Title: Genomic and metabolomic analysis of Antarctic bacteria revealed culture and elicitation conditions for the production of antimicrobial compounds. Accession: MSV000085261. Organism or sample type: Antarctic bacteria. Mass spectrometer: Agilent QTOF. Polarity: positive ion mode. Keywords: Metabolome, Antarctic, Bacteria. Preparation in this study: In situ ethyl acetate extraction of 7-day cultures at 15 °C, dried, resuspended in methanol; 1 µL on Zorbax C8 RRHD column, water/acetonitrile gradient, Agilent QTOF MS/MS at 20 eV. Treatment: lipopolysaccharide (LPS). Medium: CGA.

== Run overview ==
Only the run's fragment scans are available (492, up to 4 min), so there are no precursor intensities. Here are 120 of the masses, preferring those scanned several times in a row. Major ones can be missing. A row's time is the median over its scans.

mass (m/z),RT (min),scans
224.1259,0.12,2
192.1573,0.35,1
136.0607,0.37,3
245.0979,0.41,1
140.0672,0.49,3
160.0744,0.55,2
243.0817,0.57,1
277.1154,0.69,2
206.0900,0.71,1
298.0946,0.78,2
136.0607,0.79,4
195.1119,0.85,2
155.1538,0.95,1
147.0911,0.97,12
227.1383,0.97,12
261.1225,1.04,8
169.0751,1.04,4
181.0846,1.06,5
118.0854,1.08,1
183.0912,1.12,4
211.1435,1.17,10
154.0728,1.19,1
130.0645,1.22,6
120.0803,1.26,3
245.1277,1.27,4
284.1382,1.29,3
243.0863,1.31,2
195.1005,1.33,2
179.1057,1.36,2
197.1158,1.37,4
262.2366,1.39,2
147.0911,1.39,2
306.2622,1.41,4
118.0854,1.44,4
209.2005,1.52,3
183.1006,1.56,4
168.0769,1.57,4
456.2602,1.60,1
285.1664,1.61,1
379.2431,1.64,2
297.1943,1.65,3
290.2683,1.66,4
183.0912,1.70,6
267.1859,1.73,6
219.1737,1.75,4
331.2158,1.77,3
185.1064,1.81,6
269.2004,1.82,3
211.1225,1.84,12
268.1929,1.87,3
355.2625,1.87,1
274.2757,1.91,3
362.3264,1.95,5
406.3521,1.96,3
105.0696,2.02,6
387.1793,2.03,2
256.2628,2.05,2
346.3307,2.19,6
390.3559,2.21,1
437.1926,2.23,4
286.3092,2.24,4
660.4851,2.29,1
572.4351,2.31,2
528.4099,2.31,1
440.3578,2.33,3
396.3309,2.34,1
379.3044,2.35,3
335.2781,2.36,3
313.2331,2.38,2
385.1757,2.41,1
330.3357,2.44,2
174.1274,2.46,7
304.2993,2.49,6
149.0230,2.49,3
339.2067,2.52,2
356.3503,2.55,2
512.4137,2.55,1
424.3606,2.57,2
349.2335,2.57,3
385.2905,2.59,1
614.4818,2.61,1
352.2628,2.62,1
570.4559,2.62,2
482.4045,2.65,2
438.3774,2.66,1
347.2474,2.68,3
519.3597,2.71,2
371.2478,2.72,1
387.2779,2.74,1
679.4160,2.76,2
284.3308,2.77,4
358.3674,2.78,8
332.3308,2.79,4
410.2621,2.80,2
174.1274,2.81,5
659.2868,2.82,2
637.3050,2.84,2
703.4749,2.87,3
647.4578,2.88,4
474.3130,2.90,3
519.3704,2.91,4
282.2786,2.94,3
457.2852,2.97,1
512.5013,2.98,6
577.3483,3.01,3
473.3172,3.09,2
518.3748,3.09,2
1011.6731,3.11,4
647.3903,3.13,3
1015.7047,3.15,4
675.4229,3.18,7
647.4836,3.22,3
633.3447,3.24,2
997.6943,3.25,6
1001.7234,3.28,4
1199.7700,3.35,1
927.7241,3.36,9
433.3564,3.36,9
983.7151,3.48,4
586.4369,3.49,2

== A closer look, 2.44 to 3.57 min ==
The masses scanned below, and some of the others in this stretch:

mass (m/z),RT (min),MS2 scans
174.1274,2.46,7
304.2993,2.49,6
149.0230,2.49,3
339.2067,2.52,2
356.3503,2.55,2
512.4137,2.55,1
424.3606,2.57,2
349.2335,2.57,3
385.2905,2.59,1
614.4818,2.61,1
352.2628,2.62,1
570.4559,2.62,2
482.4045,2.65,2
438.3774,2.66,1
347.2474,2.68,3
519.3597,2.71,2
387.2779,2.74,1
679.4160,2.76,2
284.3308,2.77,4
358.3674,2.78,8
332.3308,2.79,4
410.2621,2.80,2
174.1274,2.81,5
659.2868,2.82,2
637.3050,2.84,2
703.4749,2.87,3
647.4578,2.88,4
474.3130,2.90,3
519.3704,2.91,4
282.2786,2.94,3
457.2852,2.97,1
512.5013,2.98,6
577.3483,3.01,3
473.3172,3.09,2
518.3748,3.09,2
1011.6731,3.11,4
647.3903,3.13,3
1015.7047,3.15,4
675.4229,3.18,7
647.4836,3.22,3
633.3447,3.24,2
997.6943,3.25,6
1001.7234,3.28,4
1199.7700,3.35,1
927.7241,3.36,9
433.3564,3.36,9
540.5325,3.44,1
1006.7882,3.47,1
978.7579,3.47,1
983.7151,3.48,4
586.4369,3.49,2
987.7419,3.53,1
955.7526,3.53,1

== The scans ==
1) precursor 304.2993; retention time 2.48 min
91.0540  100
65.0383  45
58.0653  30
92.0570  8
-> Composition C21H38N+; not identified further. Class: Benzene and substituted derivatives.
Assigned peaks: m/z 58.0653 C3H8N+; m/z 65.0383 C5H5+; m/z 91.0540 C7H7+

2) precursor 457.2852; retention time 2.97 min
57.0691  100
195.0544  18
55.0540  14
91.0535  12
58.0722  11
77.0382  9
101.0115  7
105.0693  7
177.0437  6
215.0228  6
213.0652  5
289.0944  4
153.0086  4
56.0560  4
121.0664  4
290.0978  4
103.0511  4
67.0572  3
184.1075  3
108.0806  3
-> Likely formula C28H41O3P ([M+H]+, ion C28H42O3P+). Class: Benzene and substituted derivatives.
Assigned peaks: m/z 55.0540 C4H7+; m/z 57.0691 C4H9+; m/z 77.0382 C6H5+; m/z 91.0535 C7H7+; m/z 105.0693 C8H9+; m/z 213.0652 C10H14O3P+

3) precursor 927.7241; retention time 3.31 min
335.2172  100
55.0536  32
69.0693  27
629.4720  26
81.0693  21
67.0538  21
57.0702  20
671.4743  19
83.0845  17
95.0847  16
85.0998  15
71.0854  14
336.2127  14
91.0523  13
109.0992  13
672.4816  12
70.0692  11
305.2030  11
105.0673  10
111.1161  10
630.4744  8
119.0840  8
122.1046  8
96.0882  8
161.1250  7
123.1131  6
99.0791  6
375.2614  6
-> Tentative composition C55H100NaO9+.
Assigned peaks: m/z 55.0536 C4H7+; m/z 57.0702 C4H9+; m/z 67.0538 C5H7+; m/z 69.0693 C5H9+; m/z 71.0854 C5H11+; m/z 81.0693 C6H9+; m/z 83.0845 C6H11+; m/z 85.0998 C6H13+; m/z 95.0847 C7H11+; m/z 99.0791 C6H11O+; m/z 111.1161 C8H15+

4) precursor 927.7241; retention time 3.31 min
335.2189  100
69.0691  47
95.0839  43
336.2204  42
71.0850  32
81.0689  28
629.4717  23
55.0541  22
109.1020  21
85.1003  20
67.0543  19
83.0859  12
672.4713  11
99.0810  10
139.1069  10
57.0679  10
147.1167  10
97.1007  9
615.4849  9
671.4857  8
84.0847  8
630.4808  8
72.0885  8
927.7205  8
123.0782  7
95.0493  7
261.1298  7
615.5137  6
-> Tentative composition C55H100NaO9+.
Assigned peaks: m/z 55.0541 C4H7+; m/z 67.0543 C5H7+; m/z 69.0691 C5H9+; m/z 71.0850 C5H11+; m/z 81.0689 C6H9+; m/z 83.0859 C6H11+; m/z 85.1003 C6H13+; m/z 95.0493 C6H7O+; m/z 97.1007 C7H13+; m/z 99.0810 C6H11O+; m/z 109.1020 C8H13+; m/z 123.0782 C6H12NaO+; m/z 147.1167 C11H15+; m/z 615.5137 C36H71O7+; m/z 671.4857 C39H68NaO7+; m/z 927.7205 C55H100NaO9+ precursor

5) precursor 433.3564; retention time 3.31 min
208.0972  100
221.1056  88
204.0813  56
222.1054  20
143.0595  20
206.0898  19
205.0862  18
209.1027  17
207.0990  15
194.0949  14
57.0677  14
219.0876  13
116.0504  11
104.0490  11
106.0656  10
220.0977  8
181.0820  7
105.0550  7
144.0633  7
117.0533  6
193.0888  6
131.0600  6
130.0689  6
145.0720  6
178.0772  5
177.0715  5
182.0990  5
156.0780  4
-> Likely formula C30H44N2 ([M+H]+, ion C30H45N2+).
Assigned peaks: m/z 104.0490 C7H6N+; m/z 106.0656 C7H8N+; m/z 116.0504 C8H6N+; m/z 131.0600 C8H7N2+; m/z 143.0595 C9H7N2+; m/z 194.0949 C14H12N+; m/z 204.0813 C15H10N+; m/z 221.1056 C15H13N2+

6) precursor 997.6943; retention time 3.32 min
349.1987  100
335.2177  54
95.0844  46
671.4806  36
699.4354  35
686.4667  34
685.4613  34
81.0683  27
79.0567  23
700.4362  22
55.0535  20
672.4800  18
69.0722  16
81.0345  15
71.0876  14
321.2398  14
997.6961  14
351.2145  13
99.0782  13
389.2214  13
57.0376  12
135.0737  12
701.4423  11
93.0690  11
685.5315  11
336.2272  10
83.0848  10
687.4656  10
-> Tentative composition C57H98NaO12+. A better scan would help confirm this.
Assigned peaks: m/z 55.0535 C4H7+; m/z 81.0345 C5H5O+; m/z 83.0848 C6H11+; m/z 93.0690 C7H9+; m/z 997.6961 C57H98NaO12+ precursor

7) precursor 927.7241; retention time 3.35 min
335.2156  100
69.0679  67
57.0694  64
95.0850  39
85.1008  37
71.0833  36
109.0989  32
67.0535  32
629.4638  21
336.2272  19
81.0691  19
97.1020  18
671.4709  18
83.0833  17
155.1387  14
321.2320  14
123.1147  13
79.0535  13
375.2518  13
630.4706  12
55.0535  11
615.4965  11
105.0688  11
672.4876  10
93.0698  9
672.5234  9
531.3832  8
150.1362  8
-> Tentative composition C55H100NaO9+.
Assigned peaks: m/z 55.0535 C4H7+; m/z 57.0694 C4H9+; m/z 67.0535 C5H7+; m/z 79.0535 C6H7+; m/z 81.0691 C6H9+; m/z 85.1008 C6H13+; m/z 93.0698 C7H9+; m/z 95.0850 C7H11+; m/z 97.1020 C7H13+; m/z 335.2156 C18H32NaO4+

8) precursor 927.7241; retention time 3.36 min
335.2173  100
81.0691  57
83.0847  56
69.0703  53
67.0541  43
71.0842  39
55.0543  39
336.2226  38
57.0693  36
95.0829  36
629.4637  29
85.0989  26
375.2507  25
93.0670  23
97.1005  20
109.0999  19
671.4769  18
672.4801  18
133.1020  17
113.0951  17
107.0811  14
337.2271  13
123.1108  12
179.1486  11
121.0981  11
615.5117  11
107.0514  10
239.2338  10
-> Tentative composition C55H100NaO9+.
Assigned peaks: m/z 55.0543 C4H7+; m/z 57.0693 C4H9+; m/z 67.0541 C5H7+; m/z 69.0703 C5H9+; m/z 71.0842 C5H11+; m/z 81.0691 C6H9+; m/z 83.0847 C6H11+; m/z 97.1005 C7H13+; m/z 113.0951 C7H13O+; m/z 133.1020 C10H13+; m/z 239.2338 C16H31O+; m/z 615.5117 C36H71O7+; m/z 671.4769 C39H68NaO7+

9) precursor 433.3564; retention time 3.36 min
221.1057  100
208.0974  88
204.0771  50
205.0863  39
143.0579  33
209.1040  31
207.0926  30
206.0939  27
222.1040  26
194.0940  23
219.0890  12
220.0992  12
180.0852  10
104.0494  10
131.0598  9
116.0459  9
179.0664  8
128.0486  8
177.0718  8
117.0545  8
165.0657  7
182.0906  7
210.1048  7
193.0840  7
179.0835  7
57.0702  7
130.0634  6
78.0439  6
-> Likely formula C30H44N2 ([M+H]+, ion C30H45N2+).
Assigned peaks: m/z 57.0702 C4H9+; m/z 104.0494 C7H6N+; m/z 128.0486 C9H6N+; m/z 130.0634 C9H8N+; m/z 131.0598 C8H7N2+; m/z 179.0835 C14H11+; m/z 194.0940 C14H12N+; m/z 206.0939 C15H12N+; m/z 207.0926 C14H11N2+; m/z 221.1057 C15H13N2+

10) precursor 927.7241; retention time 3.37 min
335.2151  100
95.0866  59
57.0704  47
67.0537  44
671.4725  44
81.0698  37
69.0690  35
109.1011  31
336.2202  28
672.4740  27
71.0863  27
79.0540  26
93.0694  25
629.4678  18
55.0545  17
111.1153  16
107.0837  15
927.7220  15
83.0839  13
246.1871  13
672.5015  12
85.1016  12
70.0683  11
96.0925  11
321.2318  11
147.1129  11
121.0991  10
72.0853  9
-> Tentative composition C55H100NaO9+.
Assigned peaks: m/z 55.0545 C4H7+; m/z 57.0704 C4H9+; m/z 67.0537 C5H7+; m/z 69.0690 C5H9+; m/z 71.0863 C5H11+; m/z 79.0540 C6H7+; m/z 81.0698 C6H9+; m/z 83.0839 C6H11+; m/z 85.1016 C6H13+; m/z 93.0694 C7H9+; m/z 95.0866 C7H11+; m/z 109.1011 C8H13+; m/z 111.1153 C8H15+; m/z 335.2151 C18H32NaO4+; m/z 629.4678 C37H66NaO6+; m/z 927.7220 C55H100NaO9+ precursor

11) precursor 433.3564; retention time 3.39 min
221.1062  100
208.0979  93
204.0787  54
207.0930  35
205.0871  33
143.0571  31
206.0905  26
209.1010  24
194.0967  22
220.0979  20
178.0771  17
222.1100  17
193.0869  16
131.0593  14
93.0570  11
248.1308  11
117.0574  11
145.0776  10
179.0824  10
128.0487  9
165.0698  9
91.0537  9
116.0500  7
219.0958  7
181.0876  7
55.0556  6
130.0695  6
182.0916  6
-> Likely formula C30H44N2 ([M+H]+, ion C30H45N2+).
Assigned peaks: m/z 55.0556 C4H7+; m/z 91.0537 C7H7+; m/z 116.0500 C8H6N+; m/z 128.0487 C9H6N+; m/z 131.0593 C8H7N2+; m/z 165.0698 C13H9+; m/z 194.0967 C14H12N+; m/z 204.0787 C15H10N+; m/z 207.0930 C14H11N2+; m/z 221.1062 C15H13N2+

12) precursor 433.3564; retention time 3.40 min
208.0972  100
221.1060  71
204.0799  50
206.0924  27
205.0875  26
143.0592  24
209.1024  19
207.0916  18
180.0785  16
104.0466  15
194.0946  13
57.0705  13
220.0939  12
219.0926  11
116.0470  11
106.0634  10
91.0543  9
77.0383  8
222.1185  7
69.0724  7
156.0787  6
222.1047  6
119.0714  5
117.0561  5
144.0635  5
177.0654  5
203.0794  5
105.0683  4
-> Likely formula C30H44N2 ([M+H]+, ion C30H45N2+).
Assigned peaks: m/z 57.0705 C4H9+; m/z 77.0383 C6H5+; m/z 91.0543 C7H7+; m/z 105.0683 C8H9+; m/z 106.0634 C7H8N+; m/z 143.0592 C9H7N2+; m/z 156.0787 C11H10N+; m/z 180.0785 C13H10N+; m/z 194.0946 C14H12N+; m/z 204.0799 C15H10N+; m/z 207.0916 C14H11N2+; m/z 221.1060 C15H13N2+

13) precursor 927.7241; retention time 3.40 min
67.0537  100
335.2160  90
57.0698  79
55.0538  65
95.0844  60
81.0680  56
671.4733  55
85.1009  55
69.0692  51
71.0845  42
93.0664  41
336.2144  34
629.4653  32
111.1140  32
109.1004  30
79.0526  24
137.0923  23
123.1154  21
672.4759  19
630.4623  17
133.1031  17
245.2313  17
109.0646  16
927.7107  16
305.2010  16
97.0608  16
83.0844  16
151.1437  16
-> Tentative composition C55H100NaO9+.
Assigned peaks: m/z 55.0538 C4H7+; m/z 57.0698 C4H9+; m/z 67.0537 C5H7+; m/z 69.0692 C5H9+; m/z 71.0845 C5H11+; m/z 83.0844 C6H11+; m/z 85.1009 C6H13+; m/z 97.0608 C4H10NaO+; m/z 109.0646 C7H9O+; m/z 109.1004 C8H13+; m/z 137.0923 C7H14NaO+; m/z 335.2160 C18H32NaO4+; m/z 629.4653 C35H65O9+

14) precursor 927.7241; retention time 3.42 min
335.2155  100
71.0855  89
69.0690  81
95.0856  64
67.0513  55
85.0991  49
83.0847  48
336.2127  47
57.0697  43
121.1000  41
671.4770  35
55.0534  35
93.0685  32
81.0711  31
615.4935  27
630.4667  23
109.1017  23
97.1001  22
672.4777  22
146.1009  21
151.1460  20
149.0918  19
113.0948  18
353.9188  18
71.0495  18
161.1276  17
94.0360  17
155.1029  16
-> Tentative composition C55H100NaO9+.
Assigned peaks: m/z 55.0534 C4H7+; m/z 57.0697 C4H9+; m/z 69.0690 C5H9+; m/z 71.0495 C4H7O+; m/z 71.0855 C5H11+; m/z 81.0711 C6H9+; m/z 83.0847 C6H11+; m/z 95.0856 C7H11+; m/z 97.1001 C7H13+; m/z 109.1017 C8H13+; m/z 113.0948 C7H13O+; m/z 149.0918 C8H14NaO+; m/z 155.1029 C7H16NaO2+; m/z 335.2155 C18H32NaO4+; m/z 671.4770 C39H68NaO7+

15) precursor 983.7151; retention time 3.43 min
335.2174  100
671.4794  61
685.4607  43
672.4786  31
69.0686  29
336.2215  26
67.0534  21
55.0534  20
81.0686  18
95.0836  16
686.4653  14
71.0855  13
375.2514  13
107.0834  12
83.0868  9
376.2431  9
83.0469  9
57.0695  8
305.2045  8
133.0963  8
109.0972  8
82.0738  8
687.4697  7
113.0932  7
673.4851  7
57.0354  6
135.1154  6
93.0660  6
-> Likely formula C57H100O11 ([M+Na]+, ion C57H100NaO11+). Class: Glycerolipids.
Assigned peaks: m/z 55.0534 C4H7+; m/z 57.0695 C4H9+; m/z 67.0534 C5H7+; m/z 69.0686 C5H9+; m/z 71.0855 C5H11+; m/z 83.0469 C3H8NaO+; m/z 83.0868 C6H11+

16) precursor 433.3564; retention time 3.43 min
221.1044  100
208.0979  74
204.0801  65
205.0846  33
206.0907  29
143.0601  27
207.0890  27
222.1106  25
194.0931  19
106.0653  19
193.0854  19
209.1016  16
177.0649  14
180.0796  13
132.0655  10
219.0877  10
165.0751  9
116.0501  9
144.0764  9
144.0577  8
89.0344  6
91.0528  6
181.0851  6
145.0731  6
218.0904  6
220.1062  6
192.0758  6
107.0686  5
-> Likely formula C30H44N2 ([M+H]+, ion C30H45N2+).
Assigned peaks: m/z 91.0528 C7H7+; m/z 106.0653 C7H8N+; m/z 116.0501 C8H6N+; m/z 143.0601 C9H7N2+; m/z 180.0796 C13H10N+; m/z 204.0801 C15H10N+; m/z 207.0890 C14H11N2+; m/z 221.1044 C15H13N2+

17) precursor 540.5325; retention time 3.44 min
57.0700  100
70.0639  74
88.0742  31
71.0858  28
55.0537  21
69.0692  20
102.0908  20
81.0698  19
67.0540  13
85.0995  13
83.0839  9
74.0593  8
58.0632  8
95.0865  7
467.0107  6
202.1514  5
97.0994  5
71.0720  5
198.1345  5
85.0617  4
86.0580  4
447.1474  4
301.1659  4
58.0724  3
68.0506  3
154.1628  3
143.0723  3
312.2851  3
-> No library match. Formula candidates: C34H70NO3+ 0.73. If right, neutral C34H69NO3, [M+H]+. Under C34H70NO3+: peaks explained: 102.0908 C5H12NO+, 97.0994 C7H13+, 95.0865 C7H11+, 88.0742 C4H10NO+, 85.0995 C6H13+, 83.0839 C6H11+, 81.0698 C6H9+, 74.0593 C3H8NO+, 71.0858 C5H11+, 70.0639 C4H8N+, 69.0692 C5H9+, 67.0540 C5H7+, 57.0700 C4H9+, 55.0537 C4H7+.

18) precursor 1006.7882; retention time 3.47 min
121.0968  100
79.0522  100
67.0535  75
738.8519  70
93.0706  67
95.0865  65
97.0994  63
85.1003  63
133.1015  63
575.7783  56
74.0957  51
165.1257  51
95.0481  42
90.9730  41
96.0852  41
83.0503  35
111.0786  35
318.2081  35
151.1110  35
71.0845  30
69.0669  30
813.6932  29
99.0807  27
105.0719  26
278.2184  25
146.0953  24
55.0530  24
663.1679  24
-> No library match. No formula scored well. By mass alone: 133.1015 C10H13+, 97.0994 C7H13+, 95.0865 C7H11+, 93.0706 C7H9+, 85.1003 C6H13+, 83.0503 C5H7O+, 74.0957 C4H12N+, 71.0845 C5H11+, 55.0530 C4H7+.

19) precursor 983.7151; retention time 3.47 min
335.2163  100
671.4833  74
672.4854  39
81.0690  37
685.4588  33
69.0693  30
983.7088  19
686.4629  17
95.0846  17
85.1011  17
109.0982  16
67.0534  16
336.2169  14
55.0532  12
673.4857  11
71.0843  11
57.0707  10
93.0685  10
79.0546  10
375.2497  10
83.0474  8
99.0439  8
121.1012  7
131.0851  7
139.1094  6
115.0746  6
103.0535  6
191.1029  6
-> Likely formula C57H100O11 ([M+Na]+, ion C57H100NaO11+). Class: Glycerolipids.
Assigned peaks: m/z 55.0532 C4H7+; m/z 57.0707 C4H9+; m/z 67.0534 C5H7+; m/z 69.0693 C5H9+; m/z 71.0843 C5H11+; m/z 79.0546 C6H7+; m/z 81.0690 C6H9+; m/z 85.1011 C6H13+; m/z 95.0846 C7H11+; m/z 99.0439 C5H7O2+; m/z 103.0535 C8H7+; m/z 115.0746 C6H11O2+; m/z 121.1012 C9H13+; m/z 131.0851 C10H11+; m/z 139.1094 C7H16NaO+; m/z 191.1029 C10H16NaO2+; m/z 335.2163 C18H32NaO4+; m/z 983.7088 C57H100NaO11+ precursor

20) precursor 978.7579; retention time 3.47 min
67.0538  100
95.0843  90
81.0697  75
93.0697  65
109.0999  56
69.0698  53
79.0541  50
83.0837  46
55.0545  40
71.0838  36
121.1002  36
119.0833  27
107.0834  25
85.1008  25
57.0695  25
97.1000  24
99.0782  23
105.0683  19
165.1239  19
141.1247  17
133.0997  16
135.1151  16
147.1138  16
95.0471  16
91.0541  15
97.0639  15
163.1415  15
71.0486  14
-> Comes out with scan 15, and together they fit one molecule, C57H100O11, as [M+Na]+ there and [M+NH4]+ here. The ion is then C57H104NO11+.
Assigned peaks: m/z 55.0545 C4H7+; m/z 57.0695 C4H9+; m/z 67.0538 C5H7+; m/z 69.0698 C5H9+; m/z 71.0486 C4H7O+; m/z 71.0838 C5H11+; m/z 79.0541 C6H7+; m/z 81.0697 C6H9+; m/z 83.0837 C6H11+; m/z 85.1008 C6H13+; m/z 91.0541 C7H7+; m/z 93.0697 C7H9+; m/z 95.0843 C7H11+; m/z 97.0639 C6H9O+; m/z 97.1000 C7H13+; m/z 105.0683 C8H9+; m/z 109.0999 C8H13+; m/z 121.1002 C9H13+; m/z 133.0997 C10H13+; m/z 135.1151 C10H15+

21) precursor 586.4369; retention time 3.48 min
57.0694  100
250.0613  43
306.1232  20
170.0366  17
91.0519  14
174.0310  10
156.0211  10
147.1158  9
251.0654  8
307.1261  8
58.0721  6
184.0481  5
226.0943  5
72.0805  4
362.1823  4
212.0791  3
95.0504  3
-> Tentative composition C36H61NO3P+. Class: Benzene and substituted derivatives.
Assigned peaks: m/z 57.0694 C4H9+; m/z 72.0805 C4H10N+; m/z 147.1158 C11H15+; m/z 174.0310 C6H9NO3P+; m/z 250.0613 C12H13NO3P+; m/z 306.1232 C16H21NO3P+

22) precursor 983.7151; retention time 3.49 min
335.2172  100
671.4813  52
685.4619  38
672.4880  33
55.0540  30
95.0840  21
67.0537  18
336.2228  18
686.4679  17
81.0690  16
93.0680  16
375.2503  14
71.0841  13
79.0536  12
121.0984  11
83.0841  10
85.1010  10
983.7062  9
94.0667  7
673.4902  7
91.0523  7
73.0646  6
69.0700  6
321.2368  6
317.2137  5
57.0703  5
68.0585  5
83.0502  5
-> Likely formula C57H100O11 ([M+Na]+, ion C57H100NaO11+).
Assigned peaks: m/z 55.0540 C4H7+; m/z 57.0703 C4H9+; m/z 67.0537 C5H7+; m/z 69.0700 C5H9+; m/z 71.0841 C5H11+; m/z 73.0646 C4H9O+; m/z 79.0536 C6H7+; m/z 81.0690 C6H9+; m/z 83.0502 C5H7O+; m/z 83.0841 C6H11+; m/z 85.1010 C6H13+; m/z 321.2368 C18H34NaO3+; m/z 983.7062 C57H100NaO11+ precursor

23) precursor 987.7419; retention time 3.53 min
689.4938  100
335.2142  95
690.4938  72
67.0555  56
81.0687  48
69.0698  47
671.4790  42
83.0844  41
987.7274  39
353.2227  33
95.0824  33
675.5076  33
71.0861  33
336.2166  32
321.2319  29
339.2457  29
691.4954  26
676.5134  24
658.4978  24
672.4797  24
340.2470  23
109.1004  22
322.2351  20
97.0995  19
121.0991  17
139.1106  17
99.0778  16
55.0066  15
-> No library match. No formula scored well. By mass alone: 97.0995 C7H13+, 83.0844 C6H11+, 71.0861 C5H11+, 69.0698 C5H9+, 67.0555 C5H7+.

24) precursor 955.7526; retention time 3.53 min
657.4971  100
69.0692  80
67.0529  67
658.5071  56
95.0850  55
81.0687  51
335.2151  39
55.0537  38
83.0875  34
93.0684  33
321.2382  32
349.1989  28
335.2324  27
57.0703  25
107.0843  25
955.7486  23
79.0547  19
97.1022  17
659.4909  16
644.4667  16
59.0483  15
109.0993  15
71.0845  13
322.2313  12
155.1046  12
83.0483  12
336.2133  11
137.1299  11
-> Likely formula C57H104O9 ([M+Na]+, ion C57H104NaO9+). Class: Glycerolipids. A better scan would help confirm this.
Assigned peaks: m/z 55.0537 C4H7+; m/z 57.0703 C4H9+; m/z 59.0483 C3H7O+; m/z 69.0692 C5H9+; m/z 71.0845 C5H11+; m/z 79.0547 C6H7+; m/z 83.0483 C5H7O+; m/z 95.0850 C7H11+; m/z 97.1022 C7H13+; m/z 335.2151 C18H32NaO4+; m/z 335.2324 C22H32NaO+; m/z 657.4971 C37H69O9+; m/z 659.4909 C40H67O7+; m/z 955.7486 C57H104NaO9+ precursor

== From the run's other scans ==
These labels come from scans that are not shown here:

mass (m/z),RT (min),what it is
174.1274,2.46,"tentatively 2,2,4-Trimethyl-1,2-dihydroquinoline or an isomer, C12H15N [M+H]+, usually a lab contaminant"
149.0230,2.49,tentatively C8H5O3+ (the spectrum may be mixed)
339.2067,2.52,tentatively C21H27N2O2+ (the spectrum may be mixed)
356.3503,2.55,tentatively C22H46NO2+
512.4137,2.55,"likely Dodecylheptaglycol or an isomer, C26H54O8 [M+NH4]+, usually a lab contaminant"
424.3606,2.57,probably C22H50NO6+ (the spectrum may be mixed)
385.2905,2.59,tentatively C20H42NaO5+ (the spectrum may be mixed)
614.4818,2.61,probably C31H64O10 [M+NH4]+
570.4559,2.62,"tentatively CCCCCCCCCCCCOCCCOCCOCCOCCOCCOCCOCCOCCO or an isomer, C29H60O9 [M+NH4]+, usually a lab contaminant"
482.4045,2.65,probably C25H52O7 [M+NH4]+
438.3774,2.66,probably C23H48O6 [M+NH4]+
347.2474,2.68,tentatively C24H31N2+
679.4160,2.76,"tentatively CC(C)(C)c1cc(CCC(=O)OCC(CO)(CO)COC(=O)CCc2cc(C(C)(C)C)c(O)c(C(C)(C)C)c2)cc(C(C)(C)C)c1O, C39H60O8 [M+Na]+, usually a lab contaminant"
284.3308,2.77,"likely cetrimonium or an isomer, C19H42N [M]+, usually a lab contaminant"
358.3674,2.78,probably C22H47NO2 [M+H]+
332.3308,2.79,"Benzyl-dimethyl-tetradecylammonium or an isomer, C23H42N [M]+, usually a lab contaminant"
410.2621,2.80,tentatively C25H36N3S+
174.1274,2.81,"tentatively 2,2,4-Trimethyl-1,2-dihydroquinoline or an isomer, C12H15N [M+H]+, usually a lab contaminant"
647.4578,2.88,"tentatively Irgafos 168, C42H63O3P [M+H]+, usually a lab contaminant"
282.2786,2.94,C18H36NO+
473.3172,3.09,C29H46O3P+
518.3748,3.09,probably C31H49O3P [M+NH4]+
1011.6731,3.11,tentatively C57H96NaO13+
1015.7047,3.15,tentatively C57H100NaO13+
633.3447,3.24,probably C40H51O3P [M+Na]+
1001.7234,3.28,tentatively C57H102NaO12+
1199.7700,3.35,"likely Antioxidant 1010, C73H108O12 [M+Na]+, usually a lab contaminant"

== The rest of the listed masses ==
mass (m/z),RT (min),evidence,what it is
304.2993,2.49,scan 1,C21H38N+
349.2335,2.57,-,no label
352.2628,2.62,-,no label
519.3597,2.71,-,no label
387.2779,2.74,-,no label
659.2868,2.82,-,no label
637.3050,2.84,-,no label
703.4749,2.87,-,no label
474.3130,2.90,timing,probably [M+NH4]+ of the molecule that gives 457.2852 (C28H41O3P)
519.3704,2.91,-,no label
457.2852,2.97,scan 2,probably C28H41O3P [M+H]+
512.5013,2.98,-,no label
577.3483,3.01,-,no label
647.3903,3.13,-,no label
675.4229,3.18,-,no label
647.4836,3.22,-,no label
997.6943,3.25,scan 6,tentatively C57H98NaO12+
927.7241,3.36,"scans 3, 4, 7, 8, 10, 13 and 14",tentatively C55H100NaO9+
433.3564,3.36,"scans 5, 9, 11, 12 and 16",probably C30H44N2 [M+H]+
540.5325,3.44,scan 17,no label
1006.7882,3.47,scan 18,no label
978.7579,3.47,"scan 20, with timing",probably [M+NH4]+ of the molecule that gives 983.7151 (C57H100O11)
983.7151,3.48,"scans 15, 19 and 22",probably C57H100O11 [M+Na]+
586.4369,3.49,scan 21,tentatively C36H61NO3P+
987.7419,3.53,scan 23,no label
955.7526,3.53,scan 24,probably C57H104O9 [M+Na]+

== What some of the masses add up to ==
- At 2.97 min, 2 masses probably come from one molecule, C28H41O3P: 457.2852 [M+H]+ and 474.3130 [M+NH4]+.
- At 3.48 min, 2 masses probably come from one molecule, C57H100O11: 983.7151 [M+Na]+ and 978.7579 [M+NH4]+.